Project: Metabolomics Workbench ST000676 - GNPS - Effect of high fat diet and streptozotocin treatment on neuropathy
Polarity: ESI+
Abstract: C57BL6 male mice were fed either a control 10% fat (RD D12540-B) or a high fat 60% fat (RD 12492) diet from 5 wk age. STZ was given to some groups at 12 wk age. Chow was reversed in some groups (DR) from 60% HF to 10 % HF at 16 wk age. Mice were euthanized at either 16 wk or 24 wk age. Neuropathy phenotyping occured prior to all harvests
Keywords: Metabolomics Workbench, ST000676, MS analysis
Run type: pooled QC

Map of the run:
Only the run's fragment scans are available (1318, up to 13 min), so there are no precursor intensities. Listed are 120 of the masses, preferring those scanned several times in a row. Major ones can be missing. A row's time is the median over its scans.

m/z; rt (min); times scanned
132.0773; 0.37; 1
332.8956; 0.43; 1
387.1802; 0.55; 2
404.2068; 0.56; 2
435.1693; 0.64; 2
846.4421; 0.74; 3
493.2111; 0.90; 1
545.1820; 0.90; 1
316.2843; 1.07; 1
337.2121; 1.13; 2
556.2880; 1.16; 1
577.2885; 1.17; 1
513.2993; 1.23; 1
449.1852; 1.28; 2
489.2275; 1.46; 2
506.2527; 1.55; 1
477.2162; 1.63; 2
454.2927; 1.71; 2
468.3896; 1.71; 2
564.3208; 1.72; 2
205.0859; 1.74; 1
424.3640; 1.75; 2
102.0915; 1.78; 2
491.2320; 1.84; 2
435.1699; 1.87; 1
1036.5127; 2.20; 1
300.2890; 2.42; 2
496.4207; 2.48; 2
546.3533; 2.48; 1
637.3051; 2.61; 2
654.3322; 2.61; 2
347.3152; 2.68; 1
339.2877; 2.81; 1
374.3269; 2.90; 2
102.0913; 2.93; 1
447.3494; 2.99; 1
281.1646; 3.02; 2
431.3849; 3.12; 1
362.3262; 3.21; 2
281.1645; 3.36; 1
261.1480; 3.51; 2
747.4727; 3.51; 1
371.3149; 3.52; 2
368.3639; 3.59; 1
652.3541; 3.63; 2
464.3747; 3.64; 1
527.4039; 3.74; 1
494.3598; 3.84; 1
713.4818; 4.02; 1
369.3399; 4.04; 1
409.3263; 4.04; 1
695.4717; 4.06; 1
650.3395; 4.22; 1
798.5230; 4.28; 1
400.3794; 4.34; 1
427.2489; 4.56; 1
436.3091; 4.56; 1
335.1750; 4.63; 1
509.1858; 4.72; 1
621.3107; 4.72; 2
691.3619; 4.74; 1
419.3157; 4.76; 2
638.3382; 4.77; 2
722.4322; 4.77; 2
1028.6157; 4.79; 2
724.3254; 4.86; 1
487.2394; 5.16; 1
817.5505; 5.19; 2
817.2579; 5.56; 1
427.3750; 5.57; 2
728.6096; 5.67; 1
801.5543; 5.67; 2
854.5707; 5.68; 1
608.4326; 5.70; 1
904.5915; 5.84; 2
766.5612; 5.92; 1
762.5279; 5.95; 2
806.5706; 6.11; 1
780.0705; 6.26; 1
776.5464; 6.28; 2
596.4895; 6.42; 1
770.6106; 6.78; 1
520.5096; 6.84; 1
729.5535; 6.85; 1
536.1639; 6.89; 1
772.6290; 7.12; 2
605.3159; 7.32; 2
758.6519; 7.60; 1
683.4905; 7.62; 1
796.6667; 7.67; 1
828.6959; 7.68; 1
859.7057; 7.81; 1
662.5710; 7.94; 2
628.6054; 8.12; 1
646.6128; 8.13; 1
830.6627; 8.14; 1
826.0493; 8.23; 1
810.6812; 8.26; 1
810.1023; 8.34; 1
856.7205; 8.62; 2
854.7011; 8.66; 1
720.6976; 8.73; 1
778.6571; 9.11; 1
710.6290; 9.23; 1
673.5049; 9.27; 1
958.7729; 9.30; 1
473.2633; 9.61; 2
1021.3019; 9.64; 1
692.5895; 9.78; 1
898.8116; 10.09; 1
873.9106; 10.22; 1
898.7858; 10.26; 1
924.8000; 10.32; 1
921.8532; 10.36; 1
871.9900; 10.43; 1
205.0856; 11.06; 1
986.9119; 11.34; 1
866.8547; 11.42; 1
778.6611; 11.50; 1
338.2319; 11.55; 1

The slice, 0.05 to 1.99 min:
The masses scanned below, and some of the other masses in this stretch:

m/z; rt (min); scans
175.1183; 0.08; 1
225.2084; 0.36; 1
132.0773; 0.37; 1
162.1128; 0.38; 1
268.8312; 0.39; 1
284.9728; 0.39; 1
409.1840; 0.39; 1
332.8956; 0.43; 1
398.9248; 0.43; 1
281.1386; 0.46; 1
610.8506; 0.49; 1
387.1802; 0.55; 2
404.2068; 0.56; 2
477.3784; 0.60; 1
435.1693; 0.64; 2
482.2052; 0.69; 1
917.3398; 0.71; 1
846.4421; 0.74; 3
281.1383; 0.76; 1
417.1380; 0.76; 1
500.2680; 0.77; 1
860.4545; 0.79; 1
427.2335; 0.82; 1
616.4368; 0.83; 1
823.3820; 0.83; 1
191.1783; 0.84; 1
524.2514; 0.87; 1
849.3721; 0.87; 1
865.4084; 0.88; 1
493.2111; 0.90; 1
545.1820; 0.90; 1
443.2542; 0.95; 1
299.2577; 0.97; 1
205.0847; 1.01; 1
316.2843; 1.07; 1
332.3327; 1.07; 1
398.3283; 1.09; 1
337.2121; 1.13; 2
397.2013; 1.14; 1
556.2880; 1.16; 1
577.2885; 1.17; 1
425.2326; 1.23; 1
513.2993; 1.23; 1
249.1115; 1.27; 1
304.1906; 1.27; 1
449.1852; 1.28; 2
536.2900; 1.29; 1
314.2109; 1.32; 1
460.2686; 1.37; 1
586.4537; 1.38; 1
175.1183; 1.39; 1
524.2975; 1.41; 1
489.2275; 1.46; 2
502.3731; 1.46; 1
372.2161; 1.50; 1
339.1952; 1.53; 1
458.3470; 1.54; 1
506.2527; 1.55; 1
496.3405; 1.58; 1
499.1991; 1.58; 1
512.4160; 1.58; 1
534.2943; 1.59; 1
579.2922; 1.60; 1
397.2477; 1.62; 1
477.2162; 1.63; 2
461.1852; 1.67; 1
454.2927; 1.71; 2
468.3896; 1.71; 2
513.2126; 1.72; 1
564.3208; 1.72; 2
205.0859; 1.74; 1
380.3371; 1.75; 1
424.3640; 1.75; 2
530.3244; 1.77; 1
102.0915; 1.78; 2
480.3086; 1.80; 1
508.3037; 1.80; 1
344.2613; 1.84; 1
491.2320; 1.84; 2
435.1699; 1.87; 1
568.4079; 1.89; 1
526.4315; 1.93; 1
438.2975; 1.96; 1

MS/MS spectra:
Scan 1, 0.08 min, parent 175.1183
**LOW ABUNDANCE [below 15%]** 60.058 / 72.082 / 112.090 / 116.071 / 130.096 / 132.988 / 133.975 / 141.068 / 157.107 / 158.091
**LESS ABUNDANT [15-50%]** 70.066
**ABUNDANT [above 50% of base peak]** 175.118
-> Arginine, C6H14N4O2, [M+H]+, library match (level 2). SMILES N=C(N)NCCCC(N)C(=O)O. Class: Organic acids and derivatives / Carboxylic acids and derivatives.
Assigned peaks:
- 116.071 = C5H10NO2+ (CH5N3 lost)
- 158.091 = C6H12N3O2+ (NH3 lost)
- 175.118 = C6H15N4O2+ (precursor)

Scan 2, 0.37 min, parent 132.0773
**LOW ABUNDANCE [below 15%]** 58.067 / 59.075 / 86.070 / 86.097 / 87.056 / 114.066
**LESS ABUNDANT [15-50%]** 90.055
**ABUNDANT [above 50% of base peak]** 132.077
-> Best structure, with high confidence: Creatine, CN(CC(=O)O)C(=N)N (C4H9N3O2, [M+H]+). Confidence 0.93. Likely class: Carboxylic acids and derivatives.
Candidates for C4H9N3O2 [M+H]+, with the chance of each:
- Creatine, CN(CC(=O)O)C(=N)N (93%)
- none of these (7%)
Assigned peaks:
- 90.055 = C3H8NO2+ (CH2N2 lost)
- 114.066 = C4H8N3O+ (H2O lost)
- 132.077 = C4H10N3O2+ (precursor)

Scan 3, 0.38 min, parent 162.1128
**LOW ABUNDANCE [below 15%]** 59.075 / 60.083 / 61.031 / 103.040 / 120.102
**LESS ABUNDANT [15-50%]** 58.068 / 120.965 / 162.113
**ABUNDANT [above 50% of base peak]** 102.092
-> The ion is C7H16NO3+. Confidence 1.00.
Assigned peaks:
- 102.092 = C5H12NO+ (C2H4O2 lost)
- 162.113 = C7H16NO3+ (precursor)

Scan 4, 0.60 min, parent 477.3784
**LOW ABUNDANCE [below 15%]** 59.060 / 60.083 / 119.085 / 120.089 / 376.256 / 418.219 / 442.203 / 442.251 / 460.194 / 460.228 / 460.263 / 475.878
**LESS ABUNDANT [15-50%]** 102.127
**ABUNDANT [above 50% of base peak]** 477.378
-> Small ions: 119.085 C9H11+, 102.127 C6H16N+. No confident formula. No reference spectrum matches.

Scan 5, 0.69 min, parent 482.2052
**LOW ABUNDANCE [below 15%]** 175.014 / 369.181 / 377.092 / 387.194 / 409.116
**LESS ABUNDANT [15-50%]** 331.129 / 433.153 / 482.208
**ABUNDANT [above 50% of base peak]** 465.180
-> No confident formula. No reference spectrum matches.

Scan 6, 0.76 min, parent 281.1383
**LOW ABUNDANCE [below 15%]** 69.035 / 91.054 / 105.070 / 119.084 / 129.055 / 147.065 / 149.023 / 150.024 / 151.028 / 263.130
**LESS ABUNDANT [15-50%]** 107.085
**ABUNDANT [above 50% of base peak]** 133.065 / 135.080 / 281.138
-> The ion is C15H21O5+. Confidence 0.99.
Assigned peaks:
- 91.054 = C7H7+ (C8H14O5 lost)
- 105.070 = C8H9+ (C7H12O5 lost)
- 107.085 = C8H11+ (C7H10O5 lost)
- 129.055 = C6H9O3+ (C9H12O2 lost)
- 133.065 = C9H9O+ (C6H12O4 lost)
- 135.080 = C9H11O+ (C6H10O4 lost)
- 147.065 = C6H11O4+ (C9H10O lost)
- 149.023 = C8H5O3+ (C7H16O2 lost)
- 281.138 = C15H21O5+ (precursor)

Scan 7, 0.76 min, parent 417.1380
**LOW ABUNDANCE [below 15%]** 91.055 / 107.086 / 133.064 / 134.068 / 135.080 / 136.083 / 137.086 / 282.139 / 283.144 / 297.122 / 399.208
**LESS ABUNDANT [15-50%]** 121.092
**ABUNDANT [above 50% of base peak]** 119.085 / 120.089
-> Tentative formulas, best first: C20H22FN4O3S+ 0.83. If right, neutral C20H21FN4O3S, [M+H]+. Assuming C20H22FN4O3S+: fragment formulas: 282.139 C17H17FN3+, 135.080 C9H11O+, 119.085 C9H11+. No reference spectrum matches.

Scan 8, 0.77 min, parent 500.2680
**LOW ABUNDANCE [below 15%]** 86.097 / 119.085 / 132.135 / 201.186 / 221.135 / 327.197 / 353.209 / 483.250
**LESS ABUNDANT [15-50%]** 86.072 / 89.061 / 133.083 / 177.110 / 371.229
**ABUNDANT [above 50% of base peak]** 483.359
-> Small ions: 119.085 C9H11+, 86.097 C5H12N+. No confident formula. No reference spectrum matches.

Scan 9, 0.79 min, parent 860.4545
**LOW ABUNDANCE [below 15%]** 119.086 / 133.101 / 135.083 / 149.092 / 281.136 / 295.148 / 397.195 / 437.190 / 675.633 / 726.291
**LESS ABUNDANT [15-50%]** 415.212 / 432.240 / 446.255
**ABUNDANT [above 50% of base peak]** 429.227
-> Small ions: 133.101 C10H13+, 119.086 C9H11+. No confident formula. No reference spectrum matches.

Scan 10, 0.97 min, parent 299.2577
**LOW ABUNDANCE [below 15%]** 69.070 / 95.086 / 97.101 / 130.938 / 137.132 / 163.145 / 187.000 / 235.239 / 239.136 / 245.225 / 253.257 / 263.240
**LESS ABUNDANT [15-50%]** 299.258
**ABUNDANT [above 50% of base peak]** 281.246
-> Likely formula C18H34O3 ([M+H]+, ion C18H35O3+). Confidence 0.96.
Candidates for C18H34O3 [M+H]+, with the chance of each:
- 10-Oxooctadecanoic acid, CCCCCCCCC(=O)CCCCCCCCC(=O)O (16%)
- FA 18:1+1O, CCCCCCCCC1OC1CCCCCCCC(=O)O (7%)
- 9-Oxooctadecanoic acid, CCCCCCCCCC(=O)CCCCCCCC(=O)O (4%)
- 8-oxo-octadecanoic acid, CCCCCCCCCCC(=O)CCCCCCC(=O)O (4%)
- none of these (69%)
Assigned peaks:
- 95.086 = C7H11+
- 97.101 = C7H13+
- 245.225 = C18H29+ (3 H2O lost)
- 281.246 = C18H33O2+ (H2O lost)
- 299.258 = C18H35O3+ (precursor)

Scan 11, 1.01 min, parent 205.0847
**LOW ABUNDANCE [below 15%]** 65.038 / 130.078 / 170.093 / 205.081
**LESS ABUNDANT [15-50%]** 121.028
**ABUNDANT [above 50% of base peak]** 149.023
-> The ion is C12H13O3+. Confidence 0.92.
Candidates for C12H14O4 [M+H-H2O]+, with the chance of each:
- Diethyl phthalate, CCOC(=O)c1ccccc1C(=O)OCC (11%)
- none of these (89%)
Assigned peaks:
- 65.038 = C5H5+ (C7H8O3 lost)
- 121.028 = C7H5O2+ (C5H8O lost)
- 149.023 = C8H5O3+ (C4H8 lost)

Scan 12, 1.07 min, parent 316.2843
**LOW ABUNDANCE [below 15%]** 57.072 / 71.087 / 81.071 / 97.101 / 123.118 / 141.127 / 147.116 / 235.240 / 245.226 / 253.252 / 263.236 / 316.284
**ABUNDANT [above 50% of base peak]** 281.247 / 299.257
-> Likely formula C18H34O3 ([M+NH4]+, ion C18H38NO3+). Confidence 0.98. Likely class: Fatty Acyls.
Candidates for C18H34O3 [M+NH4]+, with the chance of each:
- 10-Oxooctadecanoic acid, CCCCCCCCC(=O)CCCCCCCCC(=O)O (19%)
- FA 18:1+1O, CCCCCCCCC1OC1CCCCCCCC(=O)O (13%)
- 9-Oxooctadecanoic acid, CCCCCCCCCC(=O)CCCCCCCC(=O)O (10%)
- 8-oxo-octadecanoic acid, CCCCCCCCCCC(=O)CCCCCCC(=O)O (3%)
- 12-Oxooctadecanoic acid, CCCCCCC(=O)CCCCCCCCCCC(=O)O (3%)
- none of these (52%)
Assigned peaks:
- 245.226 = C18H29+
- 253.252 = C17H33O+ (CH5NO2 lost)
- 263.236 = C18H31O+ (2 H2O + NH3 lost)
- 281.247 = C18H33O2+ (H2O + NH3 lost)
- 299.257 = C18H35O3+ (NH3 lost)
- 316.284 = C18H38NO3+ (precursor)

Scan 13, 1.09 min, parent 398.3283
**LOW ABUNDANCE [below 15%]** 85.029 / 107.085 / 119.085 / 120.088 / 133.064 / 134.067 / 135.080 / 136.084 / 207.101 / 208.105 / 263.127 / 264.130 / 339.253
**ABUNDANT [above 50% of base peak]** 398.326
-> acylcarnitine; CAR 16:1; C23H43NO4; [M+H]+.
Assigned peaks:
- 85.029 = C4H5O2+
- 107.085 = C8H11+
- 119.085 = C9H11+
- 133.064 = C9H9O+
- 135.080 = C9H11O+
- 207.101 = C12H15O3+
- 339.253 = C20H35O4+ (C3H9N lost)
- 398.326 = C23H44NO4+ (precursor)

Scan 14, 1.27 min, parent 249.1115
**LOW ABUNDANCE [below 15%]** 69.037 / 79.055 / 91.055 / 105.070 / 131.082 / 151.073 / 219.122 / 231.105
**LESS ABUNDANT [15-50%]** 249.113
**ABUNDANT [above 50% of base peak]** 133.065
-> The ion is C14H17O4+. Confidence 1.00.
Assigned peaks:
- 79.055 = C6H7+ (C8H10O4 lost)
- 105.070 = C8H9+ (C6H8O4 lost)
- 133.065 = C9H9O+ (C5H8O3 lost)
- 249.113 = C14H17O4+ (precursor)

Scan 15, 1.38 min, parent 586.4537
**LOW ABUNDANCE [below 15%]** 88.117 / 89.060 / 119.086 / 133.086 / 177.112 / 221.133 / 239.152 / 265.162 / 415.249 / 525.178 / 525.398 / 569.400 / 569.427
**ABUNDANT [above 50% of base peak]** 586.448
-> Likely formula C29H60O10 ([M+NH4]+, ion C29H64NO10+). Confidence 0.94.
Candidates for C29H60O10 [M+NH4]+, with the chance of each:
- CCCCCCCCCCCOCCOCCOCCOCCOCCOCCOCCOCCOCCO (24%)
- CCCCCCCCCC(C)OCCOCCOCCOCCOCCOCCOCCOCCOCCO (in silico) (5%)
- none of these (71%)
Assigned peaks:
- 89.060 = C4H9O2+
- 133.086 = C6H13O3+
- 177.112 = C8H17O4+
- 221.133 = C17H17+
- 525.398 = C27H57O9+ (C2H7NO lost)
- 569.427 = C29H61O10+ (NH3 lost)
- 586.448 = C29H64NO10+ (precursor)

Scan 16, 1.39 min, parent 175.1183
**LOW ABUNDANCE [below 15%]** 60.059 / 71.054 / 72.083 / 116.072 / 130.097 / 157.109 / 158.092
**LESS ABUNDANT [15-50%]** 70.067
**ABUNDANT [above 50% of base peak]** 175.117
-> Putatively Arginine (C6H14N4O2, [M+H]+): OC(=O)C(N)CCCNC(=N)N.
Assigned peaks:
- 130.097 = C5H12N3O+ (CH3NO lost)
- 158.092 = C6H12N3O2+ (NH3 lost)
- 175.117 = C6H15N4O2+ (precursor)

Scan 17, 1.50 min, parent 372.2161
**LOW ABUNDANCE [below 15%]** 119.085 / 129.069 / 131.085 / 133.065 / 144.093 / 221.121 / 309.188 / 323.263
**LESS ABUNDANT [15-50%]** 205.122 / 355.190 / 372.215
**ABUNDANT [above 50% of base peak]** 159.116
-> Likely formula C22H26O4 ([M+NH4]+, ion C22H30NO4+). Confidence 0.94.
Assigned peaks:
- 131.085 = C10H11+
- 159.116 = C12H15+
- 205.122 = C13H17O2+ (C9H13NO2 lost)
- 355.190 = C22H27O4+ (NH3 lost)
- 372.215 = C22H30NO4+ (precursor)

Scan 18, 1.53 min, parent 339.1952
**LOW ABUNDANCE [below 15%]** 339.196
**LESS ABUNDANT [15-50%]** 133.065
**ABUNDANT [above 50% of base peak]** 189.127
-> The ion is C22H27O3+. Confidence 0.99.
Assigned peaks:
- 133.065 = C9H9O+
- 189.127 = C13H17O+ (C9H10O2 lost)
- 339.196 = C22H27O3+ (precursor)

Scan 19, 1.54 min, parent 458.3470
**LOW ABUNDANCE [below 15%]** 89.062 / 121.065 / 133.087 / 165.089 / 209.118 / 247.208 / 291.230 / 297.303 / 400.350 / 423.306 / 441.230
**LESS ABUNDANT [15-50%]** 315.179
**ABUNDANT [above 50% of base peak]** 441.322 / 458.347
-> Likely formula C25H44O6 ([M+NH4]+, ion C25H48NO6+). Confidence 0.97. Likely class: Benzene and substituted derivatives.
Candidates for C25H44O6 [M+NH4]+, with the chance of each:
- CCCCCCC(C)(C)c1ccc(OCCOCCOCCOCCOCCO)cc1 (50%)
- CCCCCCCCCc1ccc(OCCOCCOCCOCCOCCO)cc1 (6%)
- CCC(C)CCC(CC)c1ccc(OCCOCCOCCOCCOCCO)cc1 (4%)
- CCCCCC(C)(CC)c1ccc(OCCOCCOCCOCCOCCO)cc1 (4%)
- none of these (36%)
Assigned peaks:
- 121.065 = C8H9O+
- 315.179 = C16H27O6+ (C9H21N lost)
- 441.322 = C25H45O6+ (NH3 lost)
- 458.347 = C25H48NO6+ (precursor)

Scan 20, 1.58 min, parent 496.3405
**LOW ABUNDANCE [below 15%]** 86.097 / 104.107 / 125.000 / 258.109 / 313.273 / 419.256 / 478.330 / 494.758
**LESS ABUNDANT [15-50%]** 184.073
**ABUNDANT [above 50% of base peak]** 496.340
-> Lipid: LPC 16:0 (C24H50NO7P, [M+H]+). The spectrum gives chain length, not branching or attachment site.
Assigned peaks:
- 104.107 = C5H14NO+
- 125.000 = C2H6O4P+
- 184.073 = C5H15NO4P+
- 313.273 = C19H37O3+ (C5H14NO4P lost)
- 478.330 = C24H49NO6P+ (H2O lost)
- 496.340 = C24H51NO7P+ (precursor)

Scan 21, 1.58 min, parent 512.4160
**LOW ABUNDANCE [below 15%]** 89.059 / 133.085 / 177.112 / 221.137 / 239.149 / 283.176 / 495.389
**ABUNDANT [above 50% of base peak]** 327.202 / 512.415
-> Likely formula C26H54O8 ([M+NH4]+, ion C26H58NO8+). Confidence 0.97. Likely class: Organooxygen compounds.
Candidates for C26H54O8 [M+NH4]+, with the chance of each:
- Dodecylheptaglycol, CCCCCCCCCCCCOCCOCCOCCOCCOCCOCCOCCO (18%)
- CCCCCCCCCCC(C)OCCOCCOCCOCCOCCOCCOCCO (in silico) (7%)
- CCCCCCCC(CCCC)OCCOCCOCCOCCOCCOCCOCCO (6%)
- none of these (69%)
Assigned peaks:
- 89.059 = C4H9O2+
- 133.085 = C6H13O3+
- 177.112 = C8H17O4+
- 327.202 = C14H31O8+ (C12H27N lost)
- 495.389 = C26H55O8+ (NH3 lost)
- 512.415 = C26H58NO8+ (precursor)

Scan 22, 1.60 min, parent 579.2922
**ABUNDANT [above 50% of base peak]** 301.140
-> The ion is C32H44NaO8+. Confidence 0.91.
Assigned peaks:
- 301.140 = C16H22NaO4+

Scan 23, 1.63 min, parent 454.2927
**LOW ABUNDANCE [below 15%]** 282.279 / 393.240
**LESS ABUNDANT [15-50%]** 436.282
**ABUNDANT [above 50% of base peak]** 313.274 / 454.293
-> [M+H]+ of LPE 16:0, C21H44NO7P (rule-based lipid annotation).
Assigned peaks:
- 313.274 = C19H37O3+ (C2H8NO4P lost)
- 393.240 = C19H38O6P+ (C2H7NO lost)
- 436.282 = C21H43NO6P+ (H2O lost)
- 454.293 = C21H45NO7P+ (precursor)

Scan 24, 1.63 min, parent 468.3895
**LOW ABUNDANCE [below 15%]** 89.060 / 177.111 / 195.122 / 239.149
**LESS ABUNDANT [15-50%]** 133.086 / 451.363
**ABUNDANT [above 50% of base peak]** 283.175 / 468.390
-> Likely formula C24H50O7 ([M+NH4]+, ion C24H54NO7+). Confidence 0.98. Likely class: Organooxygen compounds.
Candidates for C24H50O7 [M+NH4]+, with the chance of each:
- Hexaethylene glycol monododecyl ether, CCCCCCCCCCCCOCCOCCOCCOCCOCCOCCO (45%)
- CCCCCCCCCCC(C)OCCOCCOCCOCCOCCOCCO (in silico) (4%)
- CCCCCCCC(CCCC)OCCOCCOCCOCCOCCOCCO (3%)
- none of these (48%)
Assigned peaks:
- 283.175 = C12H27O7+ (C12H27N lost)
- 451.363 = C24H51O7+ (NH3 lost)
- 468.390 = C24H54NO7+ (precursor)

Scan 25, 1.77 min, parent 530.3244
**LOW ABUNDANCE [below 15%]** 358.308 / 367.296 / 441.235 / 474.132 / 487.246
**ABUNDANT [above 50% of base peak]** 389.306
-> [M+H]+ of LPE 22:4, C27H48NO7P (rule-based lipid annotation).
Assigned peaks:
- 389.306 = C25H41O3+ (C2H8NO4P lost)

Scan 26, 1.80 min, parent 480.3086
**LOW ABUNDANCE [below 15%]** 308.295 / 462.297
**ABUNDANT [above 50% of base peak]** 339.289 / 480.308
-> Lipid: LPE 18:1 (C23H46NO7P, [M+H]+). Double-bond position and branching are not determined.
Assigned peaks:
- 339.289 = C21H39O3+ (C2H8NO4P lost)
- 462.297 = C23H45NO6P+ (H2O lost)
- 480.308 = C23H47NO7P+ (precursor)

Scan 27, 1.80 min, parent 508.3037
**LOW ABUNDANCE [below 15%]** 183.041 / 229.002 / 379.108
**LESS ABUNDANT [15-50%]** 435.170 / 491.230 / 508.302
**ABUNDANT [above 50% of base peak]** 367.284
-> The ion is C24H47NO8P+. Confidence 0.97.
Assigned peaks:
- 367.284 = C22H39O4+ (C2H8NO4P lost)
- 508.302 = C24H47NO8P+ (precursor)

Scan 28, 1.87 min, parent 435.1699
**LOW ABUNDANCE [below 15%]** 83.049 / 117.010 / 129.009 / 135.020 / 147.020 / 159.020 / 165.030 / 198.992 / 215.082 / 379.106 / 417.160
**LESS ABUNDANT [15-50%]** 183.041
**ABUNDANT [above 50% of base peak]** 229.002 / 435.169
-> Likely formula C19H32O7P2 ([M+H]+, ion C19H33O7P2+). Confidence 0.95. Likely class: Benzene and substituted derivatives.
Candidates for C19H32O7P2 [M+H]+, with the chance of each:
- CC(C)(C)c1ccc(OP2OCC(CO)(COP(O)O)CO2)c(C(C)(C)C)c1 (in silico) (20%)
- none of these (80%)
Assigned peaks:
- 147.020 = C5H8O3P+
- 159.020 = C6H8O3P+
- 165.030 = C5H10O4P+
- 229.002 = C5H11O6P2+
- 379.106 = C15H25O7P2+ (C4H8 lost)
- 417.160 = C19H31O6P2+ (H2O lost)
- 435.169 = C19H33O7P2+ (precursor)

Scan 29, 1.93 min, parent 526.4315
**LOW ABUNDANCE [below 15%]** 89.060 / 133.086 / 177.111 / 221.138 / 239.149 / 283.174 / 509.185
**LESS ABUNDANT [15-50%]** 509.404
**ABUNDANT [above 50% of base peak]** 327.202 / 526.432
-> Likely formula C27H56O8 ([M+NH4]+, ion C27H60NO8+). Confidence 0.92.
Assigned peaks:
- 327.202 = C14H31O8+ (C13H29N lost)
- 509.404 = C27H57O8+ (NH3 lost)
- 526.432 = C27H60NO8+ (precursor)

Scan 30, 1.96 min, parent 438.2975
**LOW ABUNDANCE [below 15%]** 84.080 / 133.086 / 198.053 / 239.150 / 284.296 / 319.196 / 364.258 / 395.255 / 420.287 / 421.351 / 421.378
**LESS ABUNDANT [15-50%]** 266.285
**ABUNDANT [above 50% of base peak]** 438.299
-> [M+H]+ of C21H44NO6P. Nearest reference: LPE O-16:1; the fit is partial. Belongs to ether lysophosphatidylethanolamine.
Assigned peaks:
- 84.080 = C5H10N+
- 198.053 = C5H13NO5P+
- 266.285 = C18H36N+ (C3H9O6P lost)
- 284.296 = C18H38NO+ (C3H7O5P lost)
- 420.287 = C21H43NO5P+ (H2O lost)
- 438.299 = C21H45NO6P+ (precursor)

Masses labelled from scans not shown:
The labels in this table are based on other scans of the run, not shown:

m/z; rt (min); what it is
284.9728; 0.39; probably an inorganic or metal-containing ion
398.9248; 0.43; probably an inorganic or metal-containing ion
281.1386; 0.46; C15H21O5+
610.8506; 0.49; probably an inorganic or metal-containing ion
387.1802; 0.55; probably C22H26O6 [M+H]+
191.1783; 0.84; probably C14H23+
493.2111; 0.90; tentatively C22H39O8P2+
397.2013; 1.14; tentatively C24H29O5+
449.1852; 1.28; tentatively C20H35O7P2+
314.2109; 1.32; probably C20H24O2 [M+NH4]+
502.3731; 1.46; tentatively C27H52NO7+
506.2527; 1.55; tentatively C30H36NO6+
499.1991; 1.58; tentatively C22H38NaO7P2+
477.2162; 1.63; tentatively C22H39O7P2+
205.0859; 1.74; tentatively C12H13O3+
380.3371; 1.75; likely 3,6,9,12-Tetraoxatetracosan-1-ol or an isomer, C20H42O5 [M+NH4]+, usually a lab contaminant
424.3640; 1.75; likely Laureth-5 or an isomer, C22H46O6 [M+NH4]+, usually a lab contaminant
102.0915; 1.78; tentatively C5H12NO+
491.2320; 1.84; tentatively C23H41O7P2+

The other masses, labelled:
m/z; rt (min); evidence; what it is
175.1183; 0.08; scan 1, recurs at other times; putatively Arginine, C6H14N4O2 [M+H]+ (perhaps background, or a peak's tail)
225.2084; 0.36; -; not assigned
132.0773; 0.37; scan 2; Creatine, C4H9N3O2 [M+H]+
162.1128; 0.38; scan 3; C7H16NO3+
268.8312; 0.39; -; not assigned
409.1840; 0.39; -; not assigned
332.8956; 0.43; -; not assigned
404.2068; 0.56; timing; probably [M+NH4]+ of the molecule that gives 387.1802 (C22H26O6)
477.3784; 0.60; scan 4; not assigned
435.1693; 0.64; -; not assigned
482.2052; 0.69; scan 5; not assigned
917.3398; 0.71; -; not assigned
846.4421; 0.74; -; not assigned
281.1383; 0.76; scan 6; C15H21O5+
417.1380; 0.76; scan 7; not assigned
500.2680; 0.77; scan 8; not assigned
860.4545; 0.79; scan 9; not assigned
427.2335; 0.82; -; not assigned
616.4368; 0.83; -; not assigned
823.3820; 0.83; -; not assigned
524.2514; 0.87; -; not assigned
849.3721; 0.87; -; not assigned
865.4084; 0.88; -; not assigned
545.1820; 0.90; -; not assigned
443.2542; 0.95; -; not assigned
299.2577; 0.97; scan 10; probably C18H34O3 [M+H]+
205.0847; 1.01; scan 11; C12H13O3+
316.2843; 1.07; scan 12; probably C18H34O3 [M+NH4]+
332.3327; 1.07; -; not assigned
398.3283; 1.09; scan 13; CAR 16:1, C23H43NO4 [M+H]+
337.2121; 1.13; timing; probably [M+K]+ of the molecule that gives 316.2843 (C18H34O3)
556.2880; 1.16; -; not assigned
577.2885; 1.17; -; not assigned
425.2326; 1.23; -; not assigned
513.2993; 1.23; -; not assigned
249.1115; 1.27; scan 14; C14H17O4+
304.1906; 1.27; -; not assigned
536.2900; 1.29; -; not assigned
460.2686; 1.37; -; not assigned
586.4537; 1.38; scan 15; probably C29H60O10 [M+NH4]+
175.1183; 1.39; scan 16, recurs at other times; putatively Arginine, C6H14N4O2 [M+H]+ (perhaps background, or a peak's tail)
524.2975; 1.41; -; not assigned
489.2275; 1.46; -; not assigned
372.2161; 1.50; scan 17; probably C22H26O4 [M+NH4]+
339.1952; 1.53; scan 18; C22H27O3+
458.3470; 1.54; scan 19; probably C25H44O6 [M+NH4]+
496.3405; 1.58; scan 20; LPC 16:0, C24H50NO7P [M+H]+
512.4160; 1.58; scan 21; probably C26H54O8 [M+NH4]+, in a PEG-type series, so probably a contaminant
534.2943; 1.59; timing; probably [M+K]+ of the molecule that gives 496.3405 (LPC 16:0)
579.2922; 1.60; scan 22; C32H44NaO8+
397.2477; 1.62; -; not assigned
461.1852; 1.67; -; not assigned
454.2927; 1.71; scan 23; LPE 16:0, C21H44NO7P [M+H]+
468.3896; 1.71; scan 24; probably C24H50O7 [M+NH4]+, in a PEG-type series, so probably a contaminant
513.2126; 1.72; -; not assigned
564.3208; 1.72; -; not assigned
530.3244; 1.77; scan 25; LPE 22:4, C27H48NO7P [M+H]+
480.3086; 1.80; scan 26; LPE 18:1, C23H46NO7P [M+H]+
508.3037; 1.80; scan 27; C24H47NO8P+
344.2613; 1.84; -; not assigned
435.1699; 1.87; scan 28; probably C19H32O7P2 [M+H]+
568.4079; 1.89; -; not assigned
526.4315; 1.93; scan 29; probably C27H56O8 [M+NH4]+, in a PEG-type series, so probably a contaminant
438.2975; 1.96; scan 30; tentatively LPE O-16:1 or an isomer, C21H44NO6P [M+H]+

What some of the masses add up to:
- At 0.55 min, 2 masses probably come from one molecule, C22H26O6: 387.1802 [M+H]+ and 404.2068 [M+NH4]+.
- At 1.07 min, 2 masses probably come from one molecule, C18H34O3: 316.2843 [M+NH4]+ and 337.2121 [M+K]+.
- At 1.58 min, 2 masses probably come from one molecule, LPC 16:0 (C24H50NO7P): 496.3405 [M+H]+ and 534.2943 [M+K]+.